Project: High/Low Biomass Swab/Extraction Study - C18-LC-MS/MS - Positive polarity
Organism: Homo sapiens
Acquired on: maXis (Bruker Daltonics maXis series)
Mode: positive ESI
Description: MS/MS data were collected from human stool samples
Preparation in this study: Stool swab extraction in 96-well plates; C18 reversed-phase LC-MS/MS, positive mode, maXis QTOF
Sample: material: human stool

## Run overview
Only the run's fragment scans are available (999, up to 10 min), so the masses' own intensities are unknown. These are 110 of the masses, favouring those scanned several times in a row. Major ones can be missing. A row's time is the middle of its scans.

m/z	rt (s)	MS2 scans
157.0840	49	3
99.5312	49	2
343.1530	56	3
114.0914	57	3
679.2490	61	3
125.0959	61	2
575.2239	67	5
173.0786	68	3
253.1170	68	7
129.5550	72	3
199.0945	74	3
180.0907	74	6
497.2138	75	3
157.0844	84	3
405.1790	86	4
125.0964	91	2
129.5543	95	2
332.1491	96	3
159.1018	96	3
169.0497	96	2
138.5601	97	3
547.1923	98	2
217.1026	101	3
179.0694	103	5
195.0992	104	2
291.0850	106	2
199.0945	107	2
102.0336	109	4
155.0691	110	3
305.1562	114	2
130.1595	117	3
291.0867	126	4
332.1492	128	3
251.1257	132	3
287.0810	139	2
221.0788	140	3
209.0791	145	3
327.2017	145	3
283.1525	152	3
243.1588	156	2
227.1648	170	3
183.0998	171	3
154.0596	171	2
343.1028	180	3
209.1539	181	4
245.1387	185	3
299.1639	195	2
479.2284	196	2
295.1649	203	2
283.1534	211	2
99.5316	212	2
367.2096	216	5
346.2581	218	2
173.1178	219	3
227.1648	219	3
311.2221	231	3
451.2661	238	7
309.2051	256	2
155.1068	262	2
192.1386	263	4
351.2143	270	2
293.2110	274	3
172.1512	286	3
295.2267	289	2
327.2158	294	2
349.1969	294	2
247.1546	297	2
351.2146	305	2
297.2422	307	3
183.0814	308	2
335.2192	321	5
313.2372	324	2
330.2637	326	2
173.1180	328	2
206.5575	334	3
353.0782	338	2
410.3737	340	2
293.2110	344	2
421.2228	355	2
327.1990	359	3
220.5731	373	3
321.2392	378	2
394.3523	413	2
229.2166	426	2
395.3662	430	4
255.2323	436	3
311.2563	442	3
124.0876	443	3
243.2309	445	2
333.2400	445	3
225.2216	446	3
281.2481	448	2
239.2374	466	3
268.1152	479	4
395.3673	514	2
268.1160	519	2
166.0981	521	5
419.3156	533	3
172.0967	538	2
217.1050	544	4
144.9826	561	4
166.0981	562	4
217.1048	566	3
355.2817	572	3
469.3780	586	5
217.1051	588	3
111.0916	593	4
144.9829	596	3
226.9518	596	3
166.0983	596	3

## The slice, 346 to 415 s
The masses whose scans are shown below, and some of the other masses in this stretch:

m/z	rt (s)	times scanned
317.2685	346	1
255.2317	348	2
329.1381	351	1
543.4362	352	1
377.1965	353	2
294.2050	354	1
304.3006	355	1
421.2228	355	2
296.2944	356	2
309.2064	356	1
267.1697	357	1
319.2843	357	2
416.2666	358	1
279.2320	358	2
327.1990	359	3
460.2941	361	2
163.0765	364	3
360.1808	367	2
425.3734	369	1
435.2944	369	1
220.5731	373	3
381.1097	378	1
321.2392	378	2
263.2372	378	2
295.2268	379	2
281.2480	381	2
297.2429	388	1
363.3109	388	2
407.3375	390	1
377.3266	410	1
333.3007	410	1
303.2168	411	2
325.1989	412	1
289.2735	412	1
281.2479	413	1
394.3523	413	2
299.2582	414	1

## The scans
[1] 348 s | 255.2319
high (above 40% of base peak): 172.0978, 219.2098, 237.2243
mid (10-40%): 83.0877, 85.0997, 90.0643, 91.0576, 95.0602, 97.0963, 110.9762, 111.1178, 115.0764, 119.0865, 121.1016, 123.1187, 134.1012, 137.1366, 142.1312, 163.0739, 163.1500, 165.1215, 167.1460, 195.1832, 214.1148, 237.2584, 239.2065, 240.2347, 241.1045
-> Ion formula probably C16H31O2+. Much of the strong signal is not assigned to this ion.

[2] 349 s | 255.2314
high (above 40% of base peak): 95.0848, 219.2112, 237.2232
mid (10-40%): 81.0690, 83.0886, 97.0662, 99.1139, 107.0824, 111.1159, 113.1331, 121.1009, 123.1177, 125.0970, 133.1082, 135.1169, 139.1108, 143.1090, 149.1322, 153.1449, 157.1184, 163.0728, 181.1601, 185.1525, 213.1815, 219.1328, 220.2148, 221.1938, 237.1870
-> Composition C16H31O2+; not identified further. (p = 0.99).
Peak formulas, by exact mass: 81.0690 C6H9+ | 95.0848 C7H11+ | 97.0662 C6H9O+ | 111.1159 C8H15+ | 113.1331 C8H17+ | 121.1009 C9H13+ | 123.1177 C9H15+ | 125.0970 C8H13O+ | 135.1169 C10H15+ | 139.1108 C9H15O+ | 181.1601 C12H21O+ loss of C4H10O | 185.1525 C11H21O2+ loss of C5H10 | 219.2112 C16H27+ loss of 2 H2O | 237.2232 C16H29O+ loss of H2O

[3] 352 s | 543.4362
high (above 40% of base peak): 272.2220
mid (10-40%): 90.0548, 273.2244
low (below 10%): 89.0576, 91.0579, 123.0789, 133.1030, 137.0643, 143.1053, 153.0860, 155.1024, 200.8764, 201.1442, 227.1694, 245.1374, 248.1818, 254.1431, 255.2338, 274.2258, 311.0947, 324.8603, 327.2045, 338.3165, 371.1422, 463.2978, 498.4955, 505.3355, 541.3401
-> Composition C30H59N2O6+; not identified further. A better scan would help confirm this. (p = 0.97).
Peak formulas, by exact mass: 90.0548 C3H8NO2+ | 143.1053 C8H15O2+ | 153.0860 C4H13N2O4+ | 245.1374 C12H21O5+ | 255.2338 C16H31O2+ | 272.2220 C15H30NO3+

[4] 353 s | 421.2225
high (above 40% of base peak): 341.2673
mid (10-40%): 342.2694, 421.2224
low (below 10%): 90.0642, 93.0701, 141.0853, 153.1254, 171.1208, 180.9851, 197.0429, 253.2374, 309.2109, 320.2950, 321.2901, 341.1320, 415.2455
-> Likely formula C18H38O7S ([M+Na]+, ion C18H38NaO7S+). (p = 0.90). Likely class: Organic sulfuric acids and derivatives.
Peak formulas, by exact mass: 341.2673 C18H38NaO4+ loss of SO3 | 421.2224 C18H38NaO7S+ precursor
Candidates for C18H38O7S [M+Na]+, with the chance of each: 2-[2-(2-dodecoxyethoxy)ethoxy]ethyl hydrogen sulfate, CCCCCCCCCCCCOCCOCCOCCOS(=O)(=O)O: 0.46 | other: 0.54

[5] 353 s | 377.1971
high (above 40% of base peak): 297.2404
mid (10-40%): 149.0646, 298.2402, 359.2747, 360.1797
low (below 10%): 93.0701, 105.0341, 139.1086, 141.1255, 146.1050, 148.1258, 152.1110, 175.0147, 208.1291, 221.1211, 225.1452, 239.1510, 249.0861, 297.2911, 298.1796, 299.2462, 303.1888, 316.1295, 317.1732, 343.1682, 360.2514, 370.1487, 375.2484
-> Losses from the precursor: SO3 to 297.2404. Low-mass fragments fit 93.0701 C7H9+. No formula scored well. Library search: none.

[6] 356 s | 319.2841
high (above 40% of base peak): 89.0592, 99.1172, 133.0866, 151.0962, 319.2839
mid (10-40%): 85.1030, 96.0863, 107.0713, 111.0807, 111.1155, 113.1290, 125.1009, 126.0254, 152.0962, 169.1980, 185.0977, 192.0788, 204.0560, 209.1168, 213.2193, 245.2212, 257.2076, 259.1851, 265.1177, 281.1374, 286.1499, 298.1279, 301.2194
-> Likely formula C18H38O4 ([M+H]+, ion C18H39O4+). Much of the strong signal is not assigned to this ion.

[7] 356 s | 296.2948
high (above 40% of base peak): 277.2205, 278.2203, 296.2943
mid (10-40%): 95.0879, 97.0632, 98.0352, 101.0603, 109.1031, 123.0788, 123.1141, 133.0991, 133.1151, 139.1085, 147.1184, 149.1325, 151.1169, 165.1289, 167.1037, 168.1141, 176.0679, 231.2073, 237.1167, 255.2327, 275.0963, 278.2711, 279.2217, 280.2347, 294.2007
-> No formula scored well. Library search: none.

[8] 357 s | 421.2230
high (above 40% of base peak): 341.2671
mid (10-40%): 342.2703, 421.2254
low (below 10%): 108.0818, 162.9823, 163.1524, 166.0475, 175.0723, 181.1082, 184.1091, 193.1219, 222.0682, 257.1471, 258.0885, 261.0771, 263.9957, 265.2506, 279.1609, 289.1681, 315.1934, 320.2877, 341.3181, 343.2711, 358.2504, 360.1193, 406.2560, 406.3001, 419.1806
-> Likely formula C18H38O7S ([M+Na]+, ion C18H38NaO7S+). (p = 0.91). Likely class: Organic sulfuric acids and derivatives. A better scan would help confirm this.
Peak formulas, by exact mass: 265.2506 C16H34NaO+ | 279.1609 C13H27O4S+ | 341.2671 C18H38NaO4+ loss of SO3 | 421.2254 C18H38NaO7S+ precursor
Candidates for C18H38O7S [M+Na]+, with the chance of each: 2-[2-(2-dodecoxyethoxy)ethoxy]ethyl hydrogen sulfate, CCCCCCCCCCCCOCCOCCOCCOS(=O)(=O)O: 0.41 | other: 0.59

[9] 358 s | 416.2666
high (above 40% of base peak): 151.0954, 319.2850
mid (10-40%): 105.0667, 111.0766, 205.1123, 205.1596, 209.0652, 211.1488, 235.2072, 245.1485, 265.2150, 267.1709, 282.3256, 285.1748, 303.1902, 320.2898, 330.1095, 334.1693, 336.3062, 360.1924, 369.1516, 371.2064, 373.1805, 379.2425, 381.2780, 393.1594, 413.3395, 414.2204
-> Elutes with scan 4, and together they fit one molecule, C18H38O7S, as [M+Na]+ there and [M+NH4]+ here. The ion is then C18H42NO7S+.
Peak formulas, by exact mass: 151.0954 C6H15O4+ | 205.1596 C14H21O+ | 211.1488 C16H19+ | 235.2072 C16H27O+ | 265.2150 C17H29O2+ | 319.2850 C18H39O4+ loss of H3NO3S

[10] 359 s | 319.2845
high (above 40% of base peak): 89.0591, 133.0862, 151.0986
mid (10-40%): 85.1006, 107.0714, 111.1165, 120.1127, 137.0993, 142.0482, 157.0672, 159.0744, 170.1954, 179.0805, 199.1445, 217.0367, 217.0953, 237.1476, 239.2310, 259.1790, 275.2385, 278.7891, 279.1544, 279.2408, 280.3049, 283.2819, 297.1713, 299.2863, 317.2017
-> Low-mass fragments fit 111.1165 C8H15+, 89.0591 C4H9O2+, 85.1006 C6H13+. Possible markers: 89.0591 (polyethylene glycol unit). No formula scored well. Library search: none.

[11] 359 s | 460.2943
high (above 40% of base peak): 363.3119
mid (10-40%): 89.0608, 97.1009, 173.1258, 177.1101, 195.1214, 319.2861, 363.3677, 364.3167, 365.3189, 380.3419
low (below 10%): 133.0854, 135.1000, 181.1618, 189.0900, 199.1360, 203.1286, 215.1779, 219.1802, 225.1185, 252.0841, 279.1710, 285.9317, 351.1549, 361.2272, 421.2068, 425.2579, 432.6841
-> Ion formula probably C20H46NO8S+. Another ion of the same compound would help confirm this. (p = 0.75).
Peak formulas, by exact mass: 89.0608 C4H9O2+ | 97.1009 C7H13+ | 133.0854 C6H13O3+ | 189.0900 C12H13O2+ | 203.1286 C10H19O4+ | 215.1779 C16H23+ | 319.2861 C18H39O4+ | 363.3119 C20H43O5+ loss of H3NO3S | 425.2579 C20H41O7S+ loss of H2O + NH3

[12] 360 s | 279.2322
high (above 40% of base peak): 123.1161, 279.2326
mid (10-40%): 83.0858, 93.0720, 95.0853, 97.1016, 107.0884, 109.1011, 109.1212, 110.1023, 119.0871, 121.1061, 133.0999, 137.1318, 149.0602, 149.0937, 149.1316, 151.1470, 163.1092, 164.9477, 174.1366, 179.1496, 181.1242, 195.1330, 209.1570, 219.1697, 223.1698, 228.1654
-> Composition C18H31O2+; not identified further.

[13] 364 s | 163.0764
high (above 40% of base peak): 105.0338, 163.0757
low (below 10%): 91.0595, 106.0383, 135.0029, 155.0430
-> Composition C10H11O2+; not identified further. A better scan would help confirm this. (p = 0.95).
Peak formulas, by exact mass: 105.0338 C7H5O+ loss of C3H6O | 163.0757 C10H11O2+ precursor
Candidates for C10H10O2 [M+H]+, with the chance of each: Allyl benzoate, C=CCOC(=O)c1ccccc1: 0.39 | Benzoylacetone, CC(=O)CC(=O)c1ccccc1: 0.14 | other: 0.47

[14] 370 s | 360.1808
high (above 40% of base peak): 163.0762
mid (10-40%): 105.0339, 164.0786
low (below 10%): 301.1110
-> [M+NH4]+ of C20H22O5; best candidate, uncertain: Di(propylene glycol) dibenzoate, CC(COCC(C)OC(=O)c1ccccc1)OC(=O)c1ccccc1. (p = 0.63). Likely class: Benzene and substituted derivatives.
Peak formulas, by exact mass: 105.0339 C7H5O+ | 163.0762 C10H11O2+
Candidates for C20H22O5 [M+NH4]+, with the chance of each: Di(propylene glycol) dibenzoate, CC(COCC(C)OC(=O)c1ccccc1)OC(=O)c1ccccc1: 0.63 | 2-(2-benzoyloxypropoxy)propyl benzoate, CC(COC(=O)c1ccccc1)OCC(C)OC(=O)c1ccccc1: 0.14 | 2-(1-benzoyloxypropan-2-yloxy)propyl benzoate, CC(COC(=O)c1ccccc1)OC(C)COC(=O)c1ccccc1: 0.06 | 3-(3-benzoyloxypropoxy)propyl benzoate, O=C(OCCCOCCCOC(=O)c1ccccc1)c1ccccc1: 0.04 | other: 0.13

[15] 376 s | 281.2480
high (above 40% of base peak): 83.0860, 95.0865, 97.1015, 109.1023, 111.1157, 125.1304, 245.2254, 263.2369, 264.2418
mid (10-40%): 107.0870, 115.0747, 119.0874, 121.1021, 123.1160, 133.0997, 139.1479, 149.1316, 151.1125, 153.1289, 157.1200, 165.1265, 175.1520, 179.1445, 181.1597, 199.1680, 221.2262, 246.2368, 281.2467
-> Composition C18H33O2+; not identified further. (p = 1.00). Likely class: Fatty Acyls.
Peak formulas, by exact mass: 83.0860 C6H11+ | 95.0865 C7H11+ | 97.1015 C7H13+ | 107.0870 C8H11+ | 109.1023 C8H13+ | 111.1157 C8H15+ | 115.0747 C6H11O2+ | 121.1021 C9H13+ | 123.1160 C9H15+ | 139.1479 C10H19+ | 149.1316 C11H17+ | 151.1125 C10H15O+ | 153.1289 C10H17O+ | 165.1265 C11H17O+ | 179.1445 C12H19O+ | 181.1597 C12H21O+ | 199.1680 C12H23O2+ loss of C6H10 | 221.2262 C16H29+ loss of C2H4O2 | 245.2254 C18H29+ loss of 2 H2O | 263.2369 C18H31O+ loss of H2O | 281.2467 C18H33O2+ precursor

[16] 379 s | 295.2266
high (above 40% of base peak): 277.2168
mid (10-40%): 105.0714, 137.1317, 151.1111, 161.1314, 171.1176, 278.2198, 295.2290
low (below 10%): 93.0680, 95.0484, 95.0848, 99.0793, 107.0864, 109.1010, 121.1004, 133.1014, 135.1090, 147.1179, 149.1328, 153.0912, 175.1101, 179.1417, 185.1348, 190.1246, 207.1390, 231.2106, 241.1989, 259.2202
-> Composition C18H31O3+; not identified further. (p = 1.00).
Peak formulas, by exact mass: 95.0484 C6H7O+ | 95.0848 C7H11+ | 99.0793 C6H11O+ | 105.0714 C8H9+ | 107.0864 C8H11+ | 109.1010 C8H13+ | 121.1004 C9H13+ | 133.1014 C10H13+ | 137.1317 C10H17+ | 147.1179 C11H15+ | 149.1328 C11H17+ | 151.1111 C10H15O+ | 153.0912 C9H13O2+ | 161.1314 C12H17+ | 179.1417 C12H19O+ | 207.1390 C13H19O2+ loss of C5H12O | 231.2106 C17H27+ loss of CH2O2 + H2O | 277.2168 C18H29O2+ loss of H2O | 295.2290 C18H31O3+ precursor

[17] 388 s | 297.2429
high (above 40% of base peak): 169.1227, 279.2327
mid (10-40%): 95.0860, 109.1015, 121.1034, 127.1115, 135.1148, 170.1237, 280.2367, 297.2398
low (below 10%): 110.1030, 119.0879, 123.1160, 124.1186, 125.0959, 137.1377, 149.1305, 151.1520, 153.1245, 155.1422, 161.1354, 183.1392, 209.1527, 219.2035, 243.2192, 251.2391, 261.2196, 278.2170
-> Composition C18H33O3+; not identified further. (p = 1.00).
Peak formulas, by exact mass: 95.0860 C7H11+ | 109.1015 C8H13+ | 123.1160 C9H15+ | 125.0959 C8H13O+ | 127.1115 C8H15O+ | 155.1422 C10H19O+ | 169.1227 C10H17O2+ | 183.1392 C11H19O2+ | 209.1527 C13H21O2+ loss of C5H12O | 251.2391 C17H31O+ loss of CH2O2 | 261.2196 C18H29O+ loss of 2 H2O | 279.2327 C18H31O2+ loss of H2O | 297.2398 C18H33O3+ precursor

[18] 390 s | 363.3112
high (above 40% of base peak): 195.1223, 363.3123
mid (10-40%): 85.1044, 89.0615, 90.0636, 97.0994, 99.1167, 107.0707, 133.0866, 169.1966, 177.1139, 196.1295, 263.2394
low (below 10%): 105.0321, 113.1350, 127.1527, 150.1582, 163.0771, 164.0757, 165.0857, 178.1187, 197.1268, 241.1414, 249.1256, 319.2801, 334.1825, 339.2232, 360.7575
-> [M+H]+ of C20H42O5; a weak lead is 3,6,9,12-Tetraoxatetracosan-1-ol, CCCCCCCCCCCCOCCOCCOCCOCCO or something close to it. (p = 0.57). Likely class: Organooxygen compounds.
Peak formulas, by exact mass: 99.1167 C7H15+ | 107.0707 C4H11O3+ | 169.1966 C12H25+ | 195.1223 C8H19O5+ | 263.2394 C18H31O+ | 363.3123 C20H43O5+ precursor
Candidates for C20H42O5 [M+H]+, with the chance of each: 3,6,9,12-Tetraoxatetracosan-1-ol, CCCCCCCCCCCCOCCOCCOCCOCCO: 0.31 | 2-[2-[2-[2-(3-methylundecoxy)ethoxy]ethoxy]ethoxy]ethanol, CCCCCCCCC(C)CCOCCOCCOCCOCCO: 0.03 | other: 0.66

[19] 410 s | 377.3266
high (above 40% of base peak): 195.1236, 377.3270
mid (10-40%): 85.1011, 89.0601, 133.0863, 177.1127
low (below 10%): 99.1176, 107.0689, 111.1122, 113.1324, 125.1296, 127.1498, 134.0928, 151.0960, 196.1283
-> Likely formula C21H44O5 ([M+H]+, ion C21H45O5+). (p = 0.97). Likely class: Organooxygen compounds.
Peak formulas, by exact mass: 85.1011 C6H13+ | 99.1176 C7H15+ | 107.0689 C4H11O3+ | 113.1324 C8H17+ | 151.0960 C6H15O4+ | 195.1236 C8H19O5+ | 377.3270 C21H45O5+ precursor
Candidates for C21H44O5 [M+H]+, with the chance of each: 2-[2-[2-(2-tridecoxyethoxy)ethoxy]ethoxy]ethanol, CCCCCCCCCCCCCOCCOCCOCCOCCO: 0.43 | 2-[2-[2-[2-(11-methyldodecoxy)ethoxy]ethoxy]ethoxy]ethanol, CC(C)CCCCCCCCCCOCCOCCOCCOCCO: 0.05 | other: 0.52

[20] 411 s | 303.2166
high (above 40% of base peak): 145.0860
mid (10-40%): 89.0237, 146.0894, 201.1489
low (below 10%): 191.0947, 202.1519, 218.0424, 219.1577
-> Likely formula C16H30O5 ([M+H]+, ion C16H31O5+). (p = 0.95). Likely class: Fatty Acyls.
Peak formulas, by exact mass: 89.0237 C3H5O3+ | 145.0860 C7H13O3+ | 201.1489 C11H21O3+
Candidates for C16H30O5 [M+H]+, with the chance of each: dibutyl 2-butoxybutanedioate, CCCCOC(=O)CC(OCCCC)C(=O)OCCCC: 0.50 | bis(2-methylpropyl) 2-(2-methylpropoxy)butanedioate, CC(C)COC(=O)CC(OCC(C)C)C(=O)OCC(C)C: 0.15 | other: 0.35

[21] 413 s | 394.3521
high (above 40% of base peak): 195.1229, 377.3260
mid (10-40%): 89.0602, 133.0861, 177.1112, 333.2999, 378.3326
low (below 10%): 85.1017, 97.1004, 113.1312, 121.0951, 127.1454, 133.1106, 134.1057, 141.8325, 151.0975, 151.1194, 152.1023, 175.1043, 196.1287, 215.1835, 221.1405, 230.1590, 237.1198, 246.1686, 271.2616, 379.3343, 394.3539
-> Elutes with scan 19, and the two masses fit one molecule, C21H44O5, as [M+H]+ there and [M+NH4]+ here. The ion is then C21H48NO5+.
Peak formulas, by exact mass: 85.1017 C6H13+ | 97.1004 C7H13+ | 113.1312 C8H17+ | 151.0975 C6H15O4+ | 195.1229 C8H19O5+ | 333.2999 C19H41O4+ loss of C2H7NO | 377.3260 C21H45O5+ loss of NH3 | 394.3539 C21H48NO5+ precursor
Candidates for C21H44O5 [M+NH4]+, with the chance of each: 2-[2-[2-(2-tridecoxyethoxy)ethoxy]ethoxy]ethanol, CCCCCCCCCCCCCOCCOCCOCCOCCO: 0.24 | 2-[2-[2-[2-(11-methyldodecoxy)ethoxy]ethoxy]ethoxy]ethanol, CC(C)CCCCCCCCCCOCCOCCOCCOCCO: 0.10 | CCCCCCCCCC(C)CCOCCOCCOCCOCCO (in silico): 0.03 | other: 0.63

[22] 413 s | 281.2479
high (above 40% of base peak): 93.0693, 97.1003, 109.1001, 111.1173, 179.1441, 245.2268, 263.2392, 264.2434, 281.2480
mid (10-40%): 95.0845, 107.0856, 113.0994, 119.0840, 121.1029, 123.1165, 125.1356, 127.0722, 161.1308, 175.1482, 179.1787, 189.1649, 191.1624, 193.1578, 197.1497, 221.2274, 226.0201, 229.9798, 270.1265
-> Composition C18H33O2+; not identified further. (p = 1.00).
Peak formulas, by exact mass: 93.0693 C7H9+ | 95.0845 C7H11+ | 97.1003 C7H13+ | 107.0856 C8H11+ | 109.1001 C8H13+ | 111.1173 C8H15+ | 123.1165 C9H15+ | 179.1441 C12H19O+ | 179.1787 C13H23+ | 193.1578 C13H21O+ loss of C5H12O | 221.2274 C16H29+ loss of C2H4O2 | 245.2268 C18H29+ loss of 2 H2O | 263.2392 C18H31O+ loss of H2O | 281.2480 C18H33O2+ precursor

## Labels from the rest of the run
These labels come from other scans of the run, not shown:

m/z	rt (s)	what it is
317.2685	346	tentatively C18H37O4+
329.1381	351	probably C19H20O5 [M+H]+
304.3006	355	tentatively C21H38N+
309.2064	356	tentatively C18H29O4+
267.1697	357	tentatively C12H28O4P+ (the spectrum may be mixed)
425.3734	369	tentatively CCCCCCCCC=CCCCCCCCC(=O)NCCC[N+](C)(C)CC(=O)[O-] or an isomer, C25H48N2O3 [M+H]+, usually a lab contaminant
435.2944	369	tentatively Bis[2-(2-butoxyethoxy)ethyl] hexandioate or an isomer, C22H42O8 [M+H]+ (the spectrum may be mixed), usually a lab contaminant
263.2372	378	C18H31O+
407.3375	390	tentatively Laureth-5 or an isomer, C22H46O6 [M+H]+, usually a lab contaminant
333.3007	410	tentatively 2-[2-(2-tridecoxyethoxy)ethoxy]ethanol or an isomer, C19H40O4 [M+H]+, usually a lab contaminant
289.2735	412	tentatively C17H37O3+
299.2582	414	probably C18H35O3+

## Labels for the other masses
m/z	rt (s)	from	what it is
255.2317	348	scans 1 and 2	tentatively C16H31O2+ (the spectrum may be mixed)
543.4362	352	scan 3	probably C30H59N2O6+
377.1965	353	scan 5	no label
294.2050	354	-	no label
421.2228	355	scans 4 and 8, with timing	probably [M+Na]+ of the molecule that gives 416.2666 (C18H38O7S)
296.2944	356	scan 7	no label
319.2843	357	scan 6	probably C18H38O4 [M+H]+ (the spectrum may be mixed)
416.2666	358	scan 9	probably C18H38O7S [M+NH4]+
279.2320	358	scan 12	probably C18H31O2+
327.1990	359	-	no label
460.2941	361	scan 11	tentatively C20H46NO8S+
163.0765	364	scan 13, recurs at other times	probably C10H11O2+ (perhaps background, or a peak's tail)
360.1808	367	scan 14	tentatively Di(propylene glycol) dibenzoate, C20H22O5 [M+NH4]+, usually a lab contaminant
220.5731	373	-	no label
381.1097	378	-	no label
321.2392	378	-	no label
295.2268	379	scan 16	C18H31O3+
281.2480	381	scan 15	C18H33O2+
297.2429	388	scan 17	C18H33O3+
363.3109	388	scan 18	tentatively 3,6,9,12-Tetraoxatetracosan-1-ol or an isomer, C20H42O5 [M+H]+, usually a lab contaminant
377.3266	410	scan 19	probably C21H44O5 [M+H]+
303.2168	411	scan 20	probably C16H30O5 [M+H]+
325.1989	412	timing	probably [M+Na]+ of the molecule that gives 303.2168 (C16H30O5)
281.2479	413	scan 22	C18H33O2+
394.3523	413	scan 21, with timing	probably [M+NH4]+ of the molecule that gives 377.3266 (C21H44O5)

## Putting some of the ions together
- At 358 s, 2 masses probably come from one molecule, C18H38O7S: 416.2666 [M+NH4]+ and 421.2228 [M+Na]+.
- At 410 s, 2 masses probably come from one molecule, C21H44O5: 377.3266 [M+H]+ and 394.3523 [M+NH4]+.
- At 411 s, 2 masses probably come from one molecule, C16H30O5: 303.2168 [M+H]+ and 325.1989 [M+Na]+.